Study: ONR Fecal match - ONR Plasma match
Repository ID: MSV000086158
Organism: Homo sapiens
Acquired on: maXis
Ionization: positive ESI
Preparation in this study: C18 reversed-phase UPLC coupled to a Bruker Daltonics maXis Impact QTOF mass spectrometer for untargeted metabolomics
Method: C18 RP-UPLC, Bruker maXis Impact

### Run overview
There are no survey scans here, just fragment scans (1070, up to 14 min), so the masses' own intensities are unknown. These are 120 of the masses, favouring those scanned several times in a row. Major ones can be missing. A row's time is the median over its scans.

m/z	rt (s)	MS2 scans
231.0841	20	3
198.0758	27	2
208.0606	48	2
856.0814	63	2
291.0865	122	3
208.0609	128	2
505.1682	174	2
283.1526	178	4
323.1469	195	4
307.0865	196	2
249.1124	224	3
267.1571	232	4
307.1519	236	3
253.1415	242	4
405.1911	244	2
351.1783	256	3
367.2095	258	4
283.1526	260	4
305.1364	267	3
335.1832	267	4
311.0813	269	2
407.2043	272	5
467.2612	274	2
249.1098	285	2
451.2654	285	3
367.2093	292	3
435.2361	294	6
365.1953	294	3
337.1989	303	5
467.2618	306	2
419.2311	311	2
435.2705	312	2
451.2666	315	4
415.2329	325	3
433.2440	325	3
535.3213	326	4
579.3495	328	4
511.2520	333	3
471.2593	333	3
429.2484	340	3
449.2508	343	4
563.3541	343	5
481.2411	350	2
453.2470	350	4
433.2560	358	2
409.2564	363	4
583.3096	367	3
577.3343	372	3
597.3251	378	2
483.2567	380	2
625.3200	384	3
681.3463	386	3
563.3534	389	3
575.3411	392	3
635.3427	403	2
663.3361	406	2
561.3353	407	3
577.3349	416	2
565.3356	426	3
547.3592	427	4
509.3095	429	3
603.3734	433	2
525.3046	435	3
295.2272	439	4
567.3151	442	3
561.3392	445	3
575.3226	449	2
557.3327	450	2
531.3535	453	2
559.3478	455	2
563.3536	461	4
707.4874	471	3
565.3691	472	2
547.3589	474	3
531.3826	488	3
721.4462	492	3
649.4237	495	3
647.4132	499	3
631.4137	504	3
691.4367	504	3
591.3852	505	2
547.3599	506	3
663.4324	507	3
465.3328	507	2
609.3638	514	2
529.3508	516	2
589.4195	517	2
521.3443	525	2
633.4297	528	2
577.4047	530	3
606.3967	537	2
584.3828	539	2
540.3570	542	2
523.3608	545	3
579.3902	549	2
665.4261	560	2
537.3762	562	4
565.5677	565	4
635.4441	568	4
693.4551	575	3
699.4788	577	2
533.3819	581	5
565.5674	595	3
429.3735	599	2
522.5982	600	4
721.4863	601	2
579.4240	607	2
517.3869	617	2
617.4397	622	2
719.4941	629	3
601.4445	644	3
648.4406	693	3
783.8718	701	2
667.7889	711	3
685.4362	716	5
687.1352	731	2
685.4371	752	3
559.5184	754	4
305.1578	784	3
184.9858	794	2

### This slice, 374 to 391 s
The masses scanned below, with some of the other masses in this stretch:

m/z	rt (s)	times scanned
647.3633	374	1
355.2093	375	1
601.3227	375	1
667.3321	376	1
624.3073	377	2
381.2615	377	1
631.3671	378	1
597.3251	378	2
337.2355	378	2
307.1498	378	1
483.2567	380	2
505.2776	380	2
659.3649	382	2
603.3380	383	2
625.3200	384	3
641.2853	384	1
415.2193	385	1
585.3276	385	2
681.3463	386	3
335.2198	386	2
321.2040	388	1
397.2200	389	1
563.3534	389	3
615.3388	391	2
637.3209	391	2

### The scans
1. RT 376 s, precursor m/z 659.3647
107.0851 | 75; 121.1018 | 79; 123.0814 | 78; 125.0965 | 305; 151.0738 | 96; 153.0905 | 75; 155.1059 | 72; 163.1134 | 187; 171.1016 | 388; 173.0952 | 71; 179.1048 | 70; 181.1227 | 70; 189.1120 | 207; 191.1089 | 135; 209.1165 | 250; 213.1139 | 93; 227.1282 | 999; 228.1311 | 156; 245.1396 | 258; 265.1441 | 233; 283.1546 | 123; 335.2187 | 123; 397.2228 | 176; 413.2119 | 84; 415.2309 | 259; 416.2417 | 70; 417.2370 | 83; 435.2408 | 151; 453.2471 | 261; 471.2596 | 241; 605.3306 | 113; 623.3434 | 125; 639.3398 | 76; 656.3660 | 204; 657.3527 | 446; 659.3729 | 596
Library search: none. No formula scored well. Losses from the precursor: 2 H2O to 623.3434. Fragments with one fitting formula: 171.1016 C9H15O3+, 121.1018 C9H13+.

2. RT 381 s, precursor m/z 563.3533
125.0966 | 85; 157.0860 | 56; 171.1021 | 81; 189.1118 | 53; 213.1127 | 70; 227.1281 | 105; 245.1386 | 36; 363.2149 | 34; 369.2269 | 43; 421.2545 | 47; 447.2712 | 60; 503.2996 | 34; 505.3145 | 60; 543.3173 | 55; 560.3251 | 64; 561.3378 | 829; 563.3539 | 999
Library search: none. No formula scored well. Fragments with one fitting formula: 171.1021 C9H15O3+, 157.0860 C8H13O3+.

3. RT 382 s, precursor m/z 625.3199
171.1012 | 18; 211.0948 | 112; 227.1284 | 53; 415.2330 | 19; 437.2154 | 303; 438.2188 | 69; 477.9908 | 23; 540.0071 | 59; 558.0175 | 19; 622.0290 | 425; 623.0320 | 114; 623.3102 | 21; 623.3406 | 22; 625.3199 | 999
Ion formula C30H50NaO12+; adduct and structure open.

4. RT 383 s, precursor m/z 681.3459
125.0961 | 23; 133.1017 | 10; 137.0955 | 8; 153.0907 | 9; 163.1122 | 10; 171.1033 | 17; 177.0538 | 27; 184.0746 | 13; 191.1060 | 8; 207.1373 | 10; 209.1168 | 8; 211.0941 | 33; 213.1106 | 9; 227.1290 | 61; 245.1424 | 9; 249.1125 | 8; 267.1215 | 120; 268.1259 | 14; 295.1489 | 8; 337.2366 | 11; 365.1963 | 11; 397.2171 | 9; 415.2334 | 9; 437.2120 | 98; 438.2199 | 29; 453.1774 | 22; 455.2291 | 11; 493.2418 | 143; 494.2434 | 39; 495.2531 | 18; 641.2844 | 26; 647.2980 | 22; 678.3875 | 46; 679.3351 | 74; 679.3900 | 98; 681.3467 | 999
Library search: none. No formula scored well. Fragments with one fitting formula: 163.1122 C11H15O+, 133.1017 C10H13+.

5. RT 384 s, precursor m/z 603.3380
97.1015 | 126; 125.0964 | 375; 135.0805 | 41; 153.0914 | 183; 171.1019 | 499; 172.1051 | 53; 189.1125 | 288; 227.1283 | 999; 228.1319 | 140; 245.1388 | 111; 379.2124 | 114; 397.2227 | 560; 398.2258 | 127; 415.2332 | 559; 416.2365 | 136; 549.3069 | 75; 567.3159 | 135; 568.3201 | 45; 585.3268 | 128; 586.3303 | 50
Best ion formula, uncertain: C30H51O12+.
Peak assignments:
- m/z 97.1015 C7H13+
- m/z 135.0805 C9H11O+
- m/z 153.0914 C9H13O2+
- m/z 171.1019 C9H15O3+
- m/z 189.1125 C9H17O4+
- m/z 227.1283 C12H19O4+
- m/z 245.1388 C12H21O5+
- m/z 379.2124 C21H31O6+
- m/z 397.2227 C21H33O7+
- m/z 415.2332 C21H35O8+
- m/z 549.3069 C30H45O9+ loss of 3 H2O
- m/z 567.3159 C30H47O10+ loss of 2 H2O
- m/z 585.3268 C30H49O11+ loss of H2O

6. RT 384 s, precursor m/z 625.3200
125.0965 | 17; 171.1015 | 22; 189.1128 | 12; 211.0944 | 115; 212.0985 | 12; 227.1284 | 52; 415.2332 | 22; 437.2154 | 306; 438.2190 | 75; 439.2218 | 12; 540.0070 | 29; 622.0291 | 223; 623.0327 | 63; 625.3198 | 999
Best ion formula, uncertain: C30H50NaO12+.
Peak assignments:
- m/z 171.1015 C9H15O3+
- m/z 189.1128 C9H17O4+
- m/z 211.0944 C9H16NaO4+
- m/z 227.1284 C12H19O4+
- m/z 415.2332 C21H35O8+
- m/z 437.2154 C21H34NaO8+
- m/z 625.3198 C30H50NaO12+ precursor

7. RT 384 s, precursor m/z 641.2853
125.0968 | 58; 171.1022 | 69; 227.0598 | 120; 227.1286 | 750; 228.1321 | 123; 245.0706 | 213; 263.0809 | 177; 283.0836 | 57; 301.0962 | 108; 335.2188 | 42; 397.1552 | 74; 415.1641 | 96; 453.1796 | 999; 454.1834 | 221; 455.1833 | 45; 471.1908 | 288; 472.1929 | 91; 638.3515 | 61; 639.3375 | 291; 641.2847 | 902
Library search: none. No formula scored well. Fragments with one fitting formula: 171.1022 C9H15O3+.

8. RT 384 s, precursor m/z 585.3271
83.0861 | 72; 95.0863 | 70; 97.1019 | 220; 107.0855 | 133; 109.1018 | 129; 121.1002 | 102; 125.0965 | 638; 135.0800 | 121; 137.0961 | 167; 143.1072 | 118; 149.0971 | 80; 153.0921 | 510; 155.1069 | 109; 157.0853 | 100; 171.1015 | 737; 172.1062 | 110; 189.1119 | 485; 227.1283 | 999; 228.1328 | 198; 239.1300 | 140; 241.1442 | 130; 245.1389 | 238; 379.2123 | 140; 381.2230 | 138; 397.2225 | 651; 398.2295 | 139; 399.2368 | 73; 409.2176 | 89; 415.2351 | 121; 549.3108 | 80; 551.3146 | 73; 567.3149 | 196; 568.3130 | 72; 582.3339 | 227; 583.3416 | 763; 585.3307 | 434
Best ion formula, uncertain: C30H49O11+.
Peak assignments:
- m/z 83.0861 C6H11+
- m/z 95.0863 C7H11+
- m/z 97.1019 C7H13+
- m/z 107.0855 C8H11+
- m/z 109.1018 C8H13+
- m/z 135.0800 C9H11O+
- m/z 137.0961 C9H13O+
- m/z 143.1072 C8H15O2+
- m/z 149.0971 C10H13O+
- m/z 153.0921 C9H13O2+
- m/z 155.1069 C9H15O2+
- m/z 157.0853 C8H13O3+
- m/z 171.1015 C9H15O3+
- m/z 189.1119 C9H17O4+
- m/z 227.1283 C12H19O4+
- m/z 241.1442 C13H21O4+
- m/z 245.1389 C12H21O5+
- m/z 379.2123 C21H31O6+
- m/z 397.2225 C21H33O7+
- m/z 398.2295 C21H34O7+•
- m/z 585.3307 C30H49O11+ precursor

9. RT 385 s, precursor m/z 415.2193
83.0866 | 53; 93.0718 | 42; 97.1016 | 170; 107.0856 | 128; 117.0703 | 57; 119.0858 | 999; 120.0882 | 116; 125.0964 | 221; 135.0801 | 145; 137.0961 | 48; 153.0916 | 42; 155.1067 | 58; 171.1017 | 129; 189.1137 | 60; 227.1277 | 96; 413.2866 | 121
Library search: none. Candidate ion formulas, none certain: C18H31N4O7+, score 0.08. Fragments with one fitting formula: 171.1017 C9H15O3+, 155.1067 C9H15O2+, 119.0858 C9H11+, 117.0703 C9H9+, 107.0856 C8H11+, 97.1016 C7H13+.

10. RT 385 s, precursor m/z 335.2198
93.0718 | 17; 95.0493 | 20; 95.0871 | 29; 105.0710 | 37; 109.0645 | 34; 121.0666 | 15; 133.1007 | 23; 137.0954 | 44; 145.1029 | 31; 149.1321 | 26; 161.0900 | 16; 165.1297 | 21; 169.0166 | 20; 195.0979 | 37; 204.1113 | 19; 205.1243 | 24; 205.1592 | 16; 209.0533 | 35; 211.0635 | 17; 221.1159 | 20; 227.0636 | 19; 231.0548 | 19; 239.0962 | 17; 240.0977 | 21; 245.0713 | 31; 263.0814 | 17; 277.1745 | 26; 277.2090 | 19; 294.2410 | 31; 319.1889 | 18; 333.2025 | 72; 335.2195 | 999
Best ion formula, uncertain: C18H32NaO4+.

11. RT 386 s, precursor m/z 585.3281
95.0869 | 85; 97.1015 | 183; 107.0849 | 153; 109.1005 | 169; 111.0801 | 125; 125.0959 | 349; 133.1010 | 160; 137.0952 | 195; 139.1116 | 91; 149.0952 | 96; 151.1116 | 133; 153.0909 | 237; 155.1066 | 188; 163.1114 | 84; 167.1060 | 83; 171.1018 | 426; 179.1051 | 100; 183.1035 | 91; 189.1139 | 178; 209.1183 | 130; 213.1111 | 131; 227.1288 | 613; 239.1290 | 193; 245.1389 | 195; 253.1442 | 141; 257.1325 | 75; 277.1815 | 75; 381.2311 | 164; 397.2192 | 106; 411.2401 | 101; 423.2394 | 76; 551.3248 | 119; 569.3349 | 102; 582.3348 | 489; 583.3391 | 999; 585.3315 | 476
Best ion formula, uncertain: C30H49O11+. This ion alone may not settle the call.
Peak assignments:
- m/z 97.1015 C7H13+
- m/z 107.0849 C8H11+
- m/z 109.1005 C8H13+
- m/z 111.0801 C7H11O+
- m/z 133.1010 C10H13+
- m/z 139.1116 C9H15O+
- m/z 151.1116 C10H15O+
- m/z 153.0909 C9H13O2+
- m/z 155.1066 C9H15O2+
- m/z 163.1114 C11H15O+
- m/z 167.1060 C10H15O2+
- m/z 171.1018 C9H15O3+
- m/z 209.1183 C12H17O3+
- m/z 227.1288 C12H19O4+
- m/z 239.1290 C13H19O4+
- m/z 245.1389 C12H21O5+
- m/z 253.1442 C14H21O4+
- m/z 257.1325 C20H17+
- m/z 423.2394 C23H35O7+
- m/z 585.3315 C30H49O11+ precursor

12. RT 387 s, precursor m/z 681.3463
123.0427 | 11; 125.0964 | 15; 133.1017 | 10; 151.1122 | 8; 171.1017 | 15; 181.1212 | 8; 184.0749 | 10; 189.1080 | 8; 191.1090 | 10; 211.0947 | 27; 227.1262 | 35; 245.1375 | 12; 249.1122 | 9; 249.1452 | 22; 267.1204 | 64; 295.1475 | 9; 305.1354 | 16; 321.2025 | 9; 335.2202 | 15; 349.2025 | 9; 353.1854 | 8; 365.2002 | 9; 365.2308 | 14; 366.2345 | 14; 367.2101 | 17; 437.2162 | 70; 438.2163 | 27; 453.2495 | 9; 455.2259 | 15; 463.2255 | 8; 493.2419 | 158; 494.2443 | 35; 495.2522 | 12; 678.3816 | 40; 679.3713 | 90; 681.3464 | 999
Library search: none. No formula scored well. Fragments with one fitting formula: 171.1017 C9H15O3+, 133.1017 C10H13+.

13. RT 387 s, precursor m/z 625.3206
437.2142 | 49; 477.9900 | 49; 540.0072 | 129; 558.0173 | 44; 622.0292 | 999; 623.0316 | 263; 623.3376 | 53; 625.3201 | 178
Best ion formula, uncertain: C30H50NaO12+. A better scan would help confirm this. Some main peaks are unassigned, so the spectrum may be mixed.

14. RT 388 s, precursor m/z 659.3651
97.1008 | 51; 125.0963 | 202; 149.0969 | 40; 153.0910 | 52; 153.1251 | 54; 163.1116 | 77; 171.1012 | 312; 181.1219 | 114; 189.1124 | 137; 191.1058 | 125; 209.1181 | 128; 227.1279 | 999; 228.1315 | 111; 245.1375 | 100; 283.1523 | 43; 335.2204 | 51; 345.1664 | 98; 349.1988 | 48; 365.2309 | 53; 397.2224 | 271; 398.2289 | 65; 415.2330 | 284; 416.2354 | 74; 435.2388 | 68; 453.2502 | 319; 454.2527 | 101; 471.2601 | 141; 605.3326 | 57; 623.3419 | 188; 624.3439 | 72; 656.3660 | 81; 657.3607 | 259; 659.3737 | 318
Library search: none. No formula scored well. Fragments with one fitting formula: 163.1116 C11H15O+.

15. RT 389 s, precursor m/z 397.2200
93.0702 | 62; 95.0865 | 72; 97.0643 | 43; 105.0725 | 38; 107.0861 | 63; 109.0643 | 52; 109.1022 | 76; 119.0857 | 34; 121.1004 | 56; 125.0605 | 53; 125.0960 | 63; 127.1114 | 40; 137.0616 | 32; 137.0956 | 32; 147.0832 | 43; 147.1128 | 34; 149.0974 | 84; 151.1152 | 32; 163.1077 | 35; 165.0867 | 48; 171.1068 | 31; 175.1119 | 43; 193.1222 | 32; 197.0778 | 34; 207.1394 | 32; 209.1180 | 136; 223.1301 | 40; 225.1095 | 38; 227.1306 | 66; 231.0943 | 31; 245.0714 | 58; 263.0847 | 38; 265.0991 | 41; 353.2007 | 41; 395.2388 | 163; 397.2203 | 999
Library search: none. No formula scored well. Fragments with one fitting formula: 163.1077 C6H15N2O3+, 147.1128 C6H15N2O2+, 119.0857 C9H11+, 107.0861 C8H11+, 93.0702 C7H9+.

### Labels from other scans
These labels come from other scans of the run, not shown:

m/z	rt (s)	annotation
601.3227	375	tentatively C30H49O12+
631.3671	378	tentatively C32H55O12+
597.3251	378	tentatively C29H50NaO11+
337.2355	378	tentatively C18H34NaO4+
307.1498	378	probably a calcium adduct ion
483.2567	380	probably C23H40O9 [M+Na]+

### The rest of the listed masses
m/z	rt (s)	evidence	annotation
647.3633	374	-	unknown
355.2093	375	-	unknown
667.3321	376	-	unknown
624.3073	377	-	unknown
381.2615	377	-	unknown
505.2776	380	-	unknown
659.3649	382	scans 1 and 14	unknown
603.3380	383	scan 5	tentatively C30H51O12+
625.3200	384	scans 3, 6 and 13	probably C30H50NaO12+
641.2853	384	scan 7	unknown
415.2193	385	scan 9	unknown
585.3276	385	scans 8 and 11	tentatively C30H49O11+
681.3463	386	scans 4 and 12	unknown
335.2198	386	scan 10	tentatively C18H32NaO4+
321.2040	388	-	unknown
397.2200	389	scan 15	unknown
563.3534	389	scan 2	unknown
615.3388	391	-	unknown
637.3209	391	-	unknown